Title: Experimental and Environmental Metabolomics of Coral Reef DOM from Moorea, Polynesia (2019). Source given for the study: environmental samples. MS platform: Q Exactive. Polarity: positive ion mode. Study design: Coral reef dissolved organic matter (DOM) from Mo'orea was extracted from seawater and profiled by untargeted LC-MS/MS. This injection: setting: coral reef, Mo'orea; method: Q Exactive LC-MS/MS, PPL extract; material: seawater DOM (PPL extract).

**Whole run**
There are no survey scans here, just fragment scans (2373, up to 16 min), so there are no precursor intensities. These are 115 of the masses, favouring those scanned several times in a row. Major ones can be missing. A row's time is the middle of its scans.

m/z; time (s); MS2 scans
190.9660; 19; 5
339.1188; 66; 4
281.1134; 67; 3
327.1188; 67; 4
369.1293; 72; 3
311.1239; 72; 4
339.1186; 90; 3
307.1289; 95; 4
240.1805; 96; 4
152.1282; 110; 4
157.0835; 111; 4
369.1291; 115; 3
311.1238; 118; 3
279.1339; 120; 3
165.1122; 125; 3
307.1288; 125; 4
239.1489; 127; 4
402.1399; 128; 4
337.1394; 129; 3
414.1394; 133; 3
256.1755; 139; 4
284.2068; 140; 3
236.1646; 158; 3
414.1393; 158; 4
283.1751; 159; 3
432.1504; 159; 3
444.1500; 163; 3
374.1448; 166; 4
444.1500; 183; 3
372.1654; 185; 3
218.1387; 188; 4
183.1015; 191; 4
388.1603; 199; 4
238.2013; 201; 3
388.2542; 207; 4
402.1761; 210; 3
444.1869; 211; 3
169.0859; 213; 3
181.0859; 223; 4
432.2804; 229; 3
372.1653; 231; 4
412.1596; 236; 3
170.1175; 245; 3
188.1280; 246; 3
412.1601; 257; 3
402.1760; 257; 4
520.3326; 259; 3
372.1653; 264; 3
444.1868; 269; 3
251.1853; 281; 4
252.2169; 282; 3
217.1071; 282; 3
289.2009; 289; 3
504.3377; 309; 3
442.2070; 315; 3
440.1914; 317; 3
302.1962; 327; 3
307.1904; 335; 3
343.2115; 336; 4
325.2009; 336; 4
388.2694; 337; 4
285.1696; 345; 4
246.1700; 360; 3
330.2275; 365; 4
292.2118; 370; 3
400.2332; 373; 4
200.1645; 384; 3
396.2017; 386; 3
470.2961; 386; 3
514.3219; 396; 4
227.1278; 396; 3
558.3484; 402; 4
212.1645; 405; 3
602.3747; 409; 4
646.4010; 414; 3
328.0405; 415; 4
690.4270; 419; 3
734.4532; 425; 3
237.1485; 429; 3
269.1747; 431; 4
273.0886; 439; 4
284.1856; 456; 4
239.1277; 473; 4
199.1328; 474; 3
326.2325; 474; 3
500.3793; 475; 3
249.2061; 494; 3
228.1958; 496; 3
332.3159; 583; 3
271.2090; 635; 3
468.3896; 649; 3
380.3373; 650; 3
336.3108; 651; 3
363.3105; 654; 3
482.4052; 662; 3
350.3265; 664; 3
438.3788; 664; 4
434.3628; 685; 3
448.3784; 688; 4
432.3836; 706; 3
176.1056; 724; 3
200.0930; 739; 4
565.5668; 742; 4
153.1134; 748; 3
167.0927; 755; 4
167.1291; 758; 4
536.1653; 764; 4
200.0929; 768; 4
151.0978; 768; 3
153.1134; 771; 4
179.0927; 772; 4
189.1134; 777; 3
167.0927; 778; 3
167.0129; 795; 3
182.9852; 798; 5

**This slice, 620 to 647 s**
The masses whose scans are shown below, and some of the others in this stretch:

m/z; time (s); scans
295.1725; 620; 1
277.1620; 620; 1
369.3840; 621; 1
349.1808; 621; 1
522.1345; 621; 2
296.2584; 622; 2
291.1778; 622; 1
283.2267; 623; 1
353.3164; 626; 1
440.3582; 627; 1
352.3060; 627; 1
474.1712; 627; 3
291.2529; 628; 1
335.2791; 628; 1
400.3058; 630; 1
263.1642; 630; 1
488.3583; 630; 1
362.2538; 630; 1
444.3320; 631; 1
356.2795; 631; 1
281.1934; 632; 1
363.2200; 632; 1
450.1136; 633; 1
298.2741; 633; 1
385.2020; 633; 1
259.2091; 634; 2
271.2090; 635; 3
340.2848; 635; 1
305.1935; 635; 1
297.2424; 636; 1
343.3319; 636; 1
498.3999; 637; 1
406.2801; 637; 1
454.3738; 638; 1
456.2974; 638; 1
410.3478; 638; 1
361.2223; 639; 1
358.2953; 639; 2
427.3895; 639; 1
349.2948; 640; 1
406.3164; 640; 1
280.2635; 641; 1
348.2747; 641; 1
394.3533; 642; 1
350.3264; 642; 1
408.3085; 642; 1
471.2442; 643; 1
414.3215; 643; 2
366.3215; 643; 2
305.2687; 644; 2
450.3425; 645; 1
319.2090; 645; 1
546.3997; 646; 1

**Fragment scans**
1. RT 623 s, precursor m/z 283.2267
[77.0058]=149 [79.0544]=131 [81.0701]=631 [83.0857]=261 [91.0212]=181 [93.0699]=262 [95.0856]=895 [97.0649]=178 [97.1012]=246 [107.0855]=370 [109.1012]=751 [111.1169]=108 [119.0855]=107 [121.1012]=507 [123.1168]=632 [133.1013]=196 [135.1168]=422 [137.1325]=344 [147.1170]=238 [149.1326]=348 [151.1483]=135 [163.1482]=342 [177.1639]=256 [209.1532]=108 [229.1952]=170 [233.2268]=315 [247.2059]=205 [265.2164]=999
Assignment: Composition C17H31O3+; not identified further. Confidence 0.99.

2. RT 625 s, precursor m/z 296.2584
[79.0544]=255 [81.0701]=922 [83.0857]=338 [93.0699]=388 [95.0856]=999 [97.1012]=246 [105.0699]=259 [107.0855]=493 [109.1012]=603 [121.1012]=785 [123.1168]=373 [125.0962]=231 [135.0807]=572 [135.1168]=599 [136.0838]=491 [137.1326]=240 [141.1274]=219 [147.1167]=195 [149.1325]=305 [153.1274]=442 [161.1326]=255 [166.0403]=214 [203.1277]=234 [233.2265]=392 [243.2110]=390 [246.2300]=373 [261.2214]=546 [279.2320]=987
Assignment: Composition C18H34NO2+; not identified further. Confidence 1.00.

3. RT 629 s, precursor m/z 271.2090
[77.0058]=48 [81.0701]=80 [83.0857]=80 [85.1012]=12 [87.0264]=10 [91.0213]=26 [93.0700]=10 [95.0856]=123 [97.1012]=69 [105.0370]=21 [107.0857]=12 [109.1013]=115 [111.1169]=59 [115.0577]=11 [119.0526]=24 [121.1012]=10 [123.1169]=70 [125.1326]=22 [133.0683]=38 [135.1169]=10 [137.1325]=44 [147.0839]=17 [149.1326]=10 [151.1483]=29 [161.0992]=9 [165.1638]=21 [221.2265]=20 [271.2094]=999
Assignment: Ion C16H31OS+, likely [M+H]+ of C16H30OS; structure open. Confidence 0.88.

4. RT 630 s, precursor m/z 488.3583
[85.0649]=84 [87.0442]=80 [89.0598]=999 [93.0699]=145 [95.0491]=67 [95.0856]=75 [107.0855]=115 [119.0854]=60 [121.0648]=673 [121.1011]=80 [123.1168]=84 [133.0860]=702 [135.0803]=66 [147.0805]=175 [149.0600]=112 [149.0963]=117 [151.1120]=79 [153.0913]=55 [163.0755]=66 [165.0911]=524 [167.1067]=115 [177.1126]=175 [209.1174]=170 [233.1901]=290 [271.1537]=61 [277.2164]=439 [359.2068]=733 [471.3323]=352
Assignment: Precursor loses NH3 to 471.3323. Tentatively CC(C)(C)CC(C)(C)c1ccc(OCCOCCOCCOCCOCCOCCO)cc1 (C26H46O7, [M+NH4]+). Confidence 0.52. Class: Benzene and substituted derivatives.
Candidates for C26H46O7 [M+NH4]+, with the chance of each: CC(C)(C)CC(C)(C)c1ccc(OCCOCCOCCOCCOCCOCCO)cc1 (52%); not listed (48%)

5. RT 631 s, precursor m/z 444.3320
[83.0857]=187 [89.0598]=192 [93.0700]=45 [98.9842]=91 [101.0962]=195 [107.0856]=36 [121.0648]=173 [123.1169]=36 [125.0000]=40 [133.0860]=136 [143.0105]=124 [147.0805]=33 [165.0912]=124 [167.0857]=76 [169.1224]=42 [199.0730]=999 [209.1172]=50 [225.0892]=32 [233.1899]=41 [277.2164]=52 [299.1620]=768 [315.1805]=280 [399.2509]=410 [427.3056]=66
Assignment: Composition C24H46NO6+; not identified further. Much of the strong signal is not assigned to this ion.

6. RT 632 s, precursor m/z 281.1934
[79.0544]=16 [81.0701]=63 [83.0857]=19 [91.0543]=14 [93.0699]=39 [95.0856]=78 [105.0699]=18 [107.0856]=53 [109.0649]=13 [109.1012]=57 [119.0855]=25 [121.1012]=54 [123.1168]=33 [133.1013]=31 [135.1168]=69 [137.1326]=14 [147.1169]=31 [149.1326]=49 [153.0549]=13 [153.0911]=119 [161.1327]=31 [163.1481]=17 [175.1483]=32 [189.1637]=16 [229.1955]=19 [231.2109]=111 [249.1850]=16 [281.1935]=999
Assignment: Low-mass fragments fit 135.1168 C10H15+, 121.1012 C9H13+, 109.1012 C8H13+, 95.0856 C7H11+, 81.0701 C6H9+. No confident formula. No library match.

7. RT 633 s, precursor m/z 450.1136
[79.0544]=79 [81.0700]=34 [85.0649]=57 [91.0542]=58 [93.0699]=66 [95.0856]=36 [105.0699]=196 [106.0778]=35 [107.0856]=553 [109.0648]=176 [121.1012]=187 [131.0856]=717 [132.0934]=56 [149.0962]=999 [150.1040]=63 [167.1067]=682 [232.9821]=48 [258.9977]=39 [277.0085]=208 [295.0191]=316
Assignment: Low-mass fragments fit 167.1067 C10H15O2+, 149.0962 C10H13O+, 131.0856 C10H11+, 107.0856 C8H11+, 105.0699 C8H9+. Candidate ion formulas, none certain: C15H26NNaO11P+ 0.16. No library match.

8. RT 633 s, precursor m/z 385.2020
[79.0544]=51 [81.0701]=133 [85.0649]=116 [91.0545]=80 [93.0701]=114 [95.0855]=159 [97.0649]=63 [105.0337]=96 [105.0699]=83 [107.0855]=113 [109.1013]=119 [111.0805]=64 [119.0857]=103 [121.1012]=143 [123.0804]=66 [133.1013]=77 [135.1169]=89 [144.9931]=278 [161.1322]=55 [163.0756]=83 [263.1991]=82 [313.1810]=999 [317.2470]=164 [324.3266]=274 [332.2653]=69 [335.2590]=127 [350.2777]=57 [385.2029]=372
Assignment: Ion C18H34NaO5S+, likely [M+Na]+ of C18H34O5S; structure open. Confidence 0.79.

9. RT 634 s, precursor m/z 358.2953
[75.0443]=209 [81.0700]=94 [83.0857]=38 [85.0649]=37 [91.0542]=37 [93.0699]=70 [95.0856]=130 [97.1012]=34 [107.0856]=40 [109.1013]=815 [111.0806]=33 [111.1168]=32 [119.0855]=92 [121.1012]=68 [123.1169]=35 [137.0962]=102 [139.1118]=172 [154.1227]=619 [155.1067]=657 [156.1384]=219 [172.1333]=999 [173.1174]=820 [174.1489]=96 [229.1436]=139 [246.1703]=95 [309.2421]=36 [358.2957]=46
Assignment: Composition C20H40NO4+; not identified further. Confidence 0.93.

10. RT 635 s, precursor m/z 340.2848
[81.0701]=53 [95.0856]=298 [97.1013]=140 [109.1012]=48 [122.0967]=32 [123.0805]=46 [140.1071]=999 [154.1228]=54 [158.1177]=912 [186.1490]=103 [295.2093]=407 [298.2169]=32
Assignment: Ion C20H38NO3+, likely [M+H]+ of C20H37NO3; structure open. Confidence 0.80.

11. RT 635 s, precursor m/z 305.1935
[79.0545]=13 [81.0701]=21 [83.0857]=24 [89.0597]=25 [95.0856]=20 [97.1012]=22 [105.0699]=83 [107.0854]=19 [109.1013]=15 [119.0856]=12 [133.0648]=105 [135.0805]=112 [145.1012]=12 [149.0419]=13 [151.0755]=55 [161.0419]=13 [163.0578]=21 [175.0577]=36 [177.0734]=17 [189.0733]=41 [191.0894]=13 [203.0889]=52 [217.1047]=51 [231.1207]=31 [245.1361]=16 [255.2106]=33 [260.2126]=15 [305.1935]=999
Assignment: Tentative composition C19H29OS+. This scan alone may not settle the call. Confidence 0.81.

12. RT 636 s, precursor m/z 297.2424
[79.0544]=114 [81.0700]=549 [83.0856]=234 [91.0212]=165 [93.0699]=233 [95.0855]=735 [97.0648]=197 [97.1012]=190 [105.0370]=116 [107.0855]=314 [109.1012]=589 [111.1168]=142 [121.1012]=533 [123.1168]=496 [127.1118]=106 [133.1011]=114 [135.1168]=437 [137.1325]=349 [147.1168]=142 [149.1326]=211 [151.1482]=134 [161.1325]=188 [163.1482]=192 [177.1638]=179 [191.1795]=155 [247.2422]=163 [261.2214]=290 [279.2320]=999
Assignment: Composition C18H33O3+; not identified further. Confidence 1.00.

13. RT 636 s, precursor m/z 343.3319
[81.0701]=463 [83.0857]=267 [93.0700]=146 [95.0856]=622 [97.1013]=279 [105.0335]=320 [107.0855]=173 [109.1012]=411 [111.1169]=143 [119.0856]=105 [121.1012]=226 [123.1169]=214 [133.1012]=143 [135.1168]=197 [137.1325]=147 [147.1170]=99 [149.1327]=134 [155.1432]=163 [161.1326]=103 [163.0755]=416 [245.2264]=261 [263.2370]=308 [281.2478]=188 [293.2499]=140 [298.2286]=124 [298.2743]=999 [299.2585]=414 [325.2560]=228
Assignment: Precursor loses C2H7N to 298.2743. Tentative composition C20H43N2O2+. The call may need more than this one scan. Confidence 0.59.

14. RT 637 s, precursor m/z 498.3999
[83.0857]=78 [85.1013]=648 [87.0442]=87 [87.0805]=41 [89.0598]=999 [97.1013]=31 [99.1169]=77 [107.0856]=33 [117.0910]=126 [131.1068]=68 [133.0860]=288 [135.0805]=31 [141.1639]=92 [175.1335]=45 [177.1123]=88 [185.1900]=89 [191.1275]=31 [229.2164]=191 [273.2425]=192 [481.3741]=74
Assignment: Tentatively CCCCCCCCCCCOCCOCCOCCOCCOCCOCCOCCO or a related isomer (C25H52O8, [M+NH4]+). Confidence 0.51. Class: Organooxygen compounds.

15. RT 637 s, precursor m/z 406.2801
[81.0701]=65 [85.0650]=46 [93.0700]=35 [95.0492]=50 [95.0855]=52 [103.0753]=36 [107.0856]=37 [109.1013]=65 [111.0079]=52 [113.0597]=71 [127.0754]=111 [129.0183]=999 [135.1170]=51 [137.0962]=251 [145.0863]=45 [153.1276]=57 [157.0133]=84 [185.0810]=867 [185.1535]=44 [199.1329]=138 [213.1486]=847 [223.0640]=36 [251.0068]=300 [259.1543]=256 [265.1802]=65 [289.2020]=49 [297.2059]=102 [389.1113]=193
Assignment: Tentatively CCCCCCOC(=O)C(O)(CC(=O)OCCCC)CC(=O)OCCCC or a related isomer (C20H36O7, [M+NH4]+). Confidence 0.53.
Candidates for C20H36O7 [M+NH4]+, with the chance of each: CCCCCCOC(=O)C(O)(CC(=O)OCCCC)CC(=O)OCCCC (25%); CCCCCCOC(=O)CC(O)(CC(=O)OCCCC)C(=O)OCCCC (in silico) (10%); not listed (65%)

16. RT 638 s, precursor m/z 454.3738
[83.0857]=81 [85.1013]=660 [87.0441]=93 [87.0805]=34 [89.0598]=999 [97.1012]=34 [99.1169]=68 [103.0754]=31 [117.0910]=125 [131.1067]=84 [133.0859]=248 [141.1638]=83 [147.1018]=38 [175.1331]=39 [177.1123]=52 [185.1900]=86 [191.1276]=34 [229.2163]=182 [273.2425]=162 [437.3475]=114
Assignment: Precursor loses NH3 to 437.3475. Tentatively CCCCCCCCCCCOCCOCCOCCOCCOCCOCCO or a related isomer (C23H48O7, [M+NH4]+). Confidence 0.51. Class: Organooxygen compounds.

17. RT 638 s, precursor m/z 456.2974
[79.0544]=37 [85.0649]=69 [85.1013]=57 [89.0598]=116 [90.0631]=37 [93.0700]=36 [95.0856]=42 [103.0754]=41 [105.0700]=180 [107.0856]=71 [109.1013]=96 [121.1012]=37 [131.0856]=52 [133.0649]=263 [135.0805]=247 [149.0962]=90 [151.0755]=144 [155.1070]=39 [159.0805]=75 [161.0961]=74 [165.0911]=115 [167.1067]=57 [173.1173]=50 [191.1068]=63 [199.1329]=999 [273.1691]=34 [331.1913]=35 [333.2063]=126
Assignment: Tentative composition C24H42NO7+. This scan alone may not settle the call. Confidence 0.65.

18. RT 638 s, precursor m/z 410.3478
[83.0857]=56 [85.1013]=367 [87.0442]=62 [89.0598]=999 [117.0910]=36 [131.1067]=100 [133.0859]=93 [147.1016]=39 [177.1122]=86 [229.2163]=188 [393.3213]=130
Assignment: Precursor loses NH3 to 393.3213. Tentatively 2-[2-[2-[2-(2-undecoxyethoxy)ethoxy]ethoxy]ethoxy]ethanol, CCCCCCCCCCCOCCOCCOCCOCCOCCO or a related isomer (C21H44O6, [M+NH4]+). Confidence 0.51. Class: Organooxygen compounds.

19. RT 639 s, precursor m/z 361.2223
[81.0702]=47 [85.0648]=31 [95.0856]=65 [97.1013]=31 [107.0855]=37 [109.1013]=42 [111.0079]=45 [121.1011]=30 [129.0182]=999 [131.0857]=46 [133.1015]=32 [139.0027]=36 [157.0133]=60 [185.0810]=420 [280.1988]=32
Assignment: [M+H]+ of C18H32O7: Tributyl citrate, CCCCOC(=O)CC(O)(CC(=O)OCCCC)C(=O)OCCCC, or an isomer much like it. Confidence 0.97. Class: Carboxylic acids and derivatives.
Candidates for C18H32O7 [M+H]+, with the chance of each: Tributyl citrate, CCCCOC(=O)CC(O)(CC(=O)OCCCC)C(=O)OCCCC (28%); tris(2-methylpropyl) 2-hydroxypropane-1,2,3-tricarboxylate, CC(C)COC(=O)CC(O)(CC(=O)OCC(C)C)C(=O)OCC(C)C (4%); not listed (68%)

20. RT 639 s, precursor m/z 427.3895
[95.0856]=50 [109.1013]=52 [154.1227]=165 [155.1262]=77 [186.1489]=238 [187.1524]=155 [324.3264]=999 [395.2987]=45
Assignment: Tentatively carboxymethyl-dimethyl-[3-(octadecanoylamino)propyl]azanium, CCCCCCCCCCCCCCCCCC(=O)NCCC[N+](C)(C)CC(=O)[O-] or a related isomer (C25H50N2O3, [M+H]+). Confidence 0.57. Class: Carboxylic acids and derivatives.

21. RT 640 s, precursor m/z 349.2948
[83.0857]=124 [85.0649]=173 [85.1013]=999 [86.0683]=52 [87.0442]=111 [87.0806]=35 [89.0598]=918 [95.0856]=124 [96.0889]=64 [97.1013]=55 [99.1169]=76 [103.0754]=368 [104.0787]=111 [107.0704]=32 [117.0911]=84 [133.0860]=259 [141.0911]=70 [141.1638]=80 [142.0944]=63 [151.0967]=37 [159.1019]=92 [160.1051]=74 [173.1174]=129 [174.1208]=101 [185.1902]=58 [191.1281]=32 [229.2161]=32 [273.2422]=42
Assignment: Ion C19H41O5+, likely [M+H]+ of C19H40O5; structure open. Confidence 0.97. Class: Organooxygen compounds.
Candidates for C19H40O5 [M+H]+, with the chance of each: CCCCCCCCCCOCCOCCOCCOCC(C)O (in silico) (8%); CCCCCCCCCCOCC(C)OCCOCCOCCO (in silico) (3%); CCCCCCCCCCOCCOCCOCCOCCCO (in silico) (3%); not listed (86%)

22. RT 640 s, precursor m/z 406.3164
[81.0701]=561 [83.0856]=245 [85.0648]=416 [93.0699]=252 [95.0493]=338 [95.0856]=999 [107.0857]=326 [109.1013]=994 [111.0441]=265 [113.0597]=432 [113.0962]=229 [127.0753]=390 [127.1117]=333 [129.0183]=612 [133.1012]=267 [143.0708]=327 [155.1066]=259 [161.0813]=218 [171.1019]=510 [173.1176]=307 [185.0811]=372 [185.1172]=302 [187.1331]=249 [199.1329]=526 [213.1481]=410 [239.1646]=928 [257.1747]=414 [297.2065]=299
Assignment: Ion C21H44NO6+, likely [M+NH4]+ of C21H40O6; structure open. This scan alone may not settle the call. Confidence 0.92.
Candidates for C21H40O6 [M+NH4]+, with the chance of each: CCCCOCCOCCOC(=O)CCCCCCCCCCCC(=O)O (in silico) (15%); not listed (85%)

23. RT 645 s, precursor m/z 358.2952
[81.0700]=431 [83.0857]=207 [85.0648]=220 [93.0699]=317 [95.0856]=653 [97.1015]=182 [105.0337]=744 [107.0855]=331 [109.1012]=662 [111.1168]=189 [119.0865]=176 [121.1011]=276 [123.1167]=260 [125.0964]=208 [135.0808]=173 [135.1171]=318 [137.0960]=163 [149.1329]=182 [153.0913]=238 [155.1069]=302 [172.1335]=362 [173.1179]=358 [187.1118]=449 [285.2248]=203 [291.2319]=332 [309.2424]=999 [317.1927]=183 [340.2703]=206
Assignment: Tentative composition C20H40NO4+. Confidence 0.56.

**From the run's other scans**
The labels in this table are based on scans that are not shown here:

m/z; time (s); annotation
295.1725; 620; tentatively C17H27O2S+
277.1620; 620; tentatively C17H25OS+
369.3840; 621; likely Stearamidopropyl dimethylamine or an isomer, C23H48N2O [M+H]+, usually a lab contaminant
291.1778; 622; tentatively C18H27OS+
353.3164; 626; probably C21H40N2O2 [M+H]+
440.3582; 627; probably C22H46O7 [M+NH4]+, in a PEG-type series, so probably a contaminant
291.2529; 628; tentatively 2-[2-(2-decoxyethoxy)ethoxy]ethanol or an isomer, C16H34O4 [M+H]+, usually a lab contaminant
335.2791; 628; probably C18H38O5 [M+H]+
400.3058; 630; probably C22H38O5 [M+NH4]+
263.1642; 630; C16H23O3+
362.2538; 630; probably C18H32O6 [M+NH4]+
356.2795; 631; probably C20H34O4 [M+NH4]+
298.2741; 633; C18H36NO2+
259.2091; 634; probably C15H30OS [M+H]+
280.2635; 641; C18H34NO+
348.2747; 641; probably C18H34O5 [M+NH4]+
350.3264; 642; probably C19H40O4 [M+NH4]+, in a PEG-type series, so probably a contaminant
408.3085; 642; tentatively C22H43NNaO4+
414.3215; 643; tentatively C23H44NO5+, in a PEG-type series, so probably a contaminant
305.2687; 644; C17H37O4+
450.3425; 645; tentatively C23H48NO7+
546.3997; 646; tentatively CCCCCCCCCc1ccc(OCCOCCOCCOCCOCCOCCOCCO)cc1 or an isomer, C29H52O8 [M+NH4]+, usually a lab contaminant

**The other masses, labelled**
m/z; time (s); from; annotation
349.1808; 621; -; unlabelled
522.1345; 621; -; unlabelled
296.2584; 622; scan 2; C18H34NO2+
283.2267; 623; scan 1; C17H31O3+
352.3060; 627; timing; probably [M+NH4]+ of the molecule that gives 335.2791 (C18H38O5)
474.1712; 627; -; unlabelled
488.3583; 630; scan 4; tentatively CC(C)(C)CC(C)(C)c1ccc(OCCOCCOCCOCCOCCOCCO)cc1, C26H46O7 [M+NH4]+, usually a lab contaminant
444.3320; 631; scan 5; probably C24H46NO6+ (the spectrum may be mixed)
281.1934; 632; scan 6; unlabelled
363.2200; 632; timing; probably [M+H]+ of the molecule that gives 385.2020 (C18H34O5S)
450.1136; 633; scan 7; unlabelled
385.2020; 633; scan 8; probably C18H34O5S [M+Na]+
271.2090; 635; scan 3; probably C16H30OS [M+H]+
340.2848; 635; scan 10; probably C20H37NO3 [M+H]+
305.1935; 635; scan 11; tentatively C19H29OS+
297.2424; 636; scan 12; C18H33O3+
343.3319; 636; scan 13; tentatively C20H43N2O2+
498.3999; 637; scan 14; tentatively CCCCCCCCCCCOCCOCCOCCOCCOCCOCCOCCO or an isomer, C25H52O8 [M+NH4]+, usually a lab contaminant
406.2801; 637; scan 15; tentatively CCCCCCOC(=O)C(O)(CC(=O)OCCCC)CC(=O)OCCCC or an isomer, C20H36O7 [M+NH4]+, usually a lab contaminant
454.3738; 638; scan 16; tentatively CCCCCCCCCCCOCCOCCOCCOCCOCCOCCO or an isomer, C23H48O7 [M+NH4]+, usually a lab contaminant
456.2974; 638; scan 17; tentatively C24H42NO7+
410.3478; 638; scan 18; tentatively 2-[2-[2-[2-(2-undecoxyethoxy)ethoxy]ethoxy]ethoxy]ethanol or an isomer, C21H44O6 [M+NH4]+, usually a lab contaminant
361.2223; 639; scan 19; Tributyl citrate or an isomer, C18H32O7 [M+H]+, usually a lab contaminant
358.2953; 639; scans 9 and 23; C20H40NO4+
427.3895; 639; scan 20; tentatively carboxymethyl-dimethyl-[3-(octadecanoylamino)propyl]azanium or an isomer, C25H50N2O3 [M+H]+, usually a lab contaminant
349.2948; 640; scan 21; probably C19H40O5 [M+H]+
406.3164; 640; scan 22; probably C21H40O6 [M+NH4]+
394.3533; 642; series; probably an ethoxylated polymer, in a series with steps of C2H4O
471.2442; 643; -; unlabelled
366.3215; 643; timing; probably [M+NH4]+ of the molecule that gives 349.2948 (C19H40O5)
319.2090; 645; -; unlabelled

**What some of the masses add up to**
- At 628 s, 2 masses probably come from one molecule, C18H38O5: 335.2791 [M+H]+ and 352.3060 [M+NH4]+.
- At 633 s, 2 masses probably come from one molecule, C18H34O5S: 385.2020 [M+Na]+ and 363.2200 [M+H]+.
- At 640 s, 2 masses probably come from one molecule, C19H40O5: 349.2948 [M+H]+ and 366.3215 [M+NH4]+.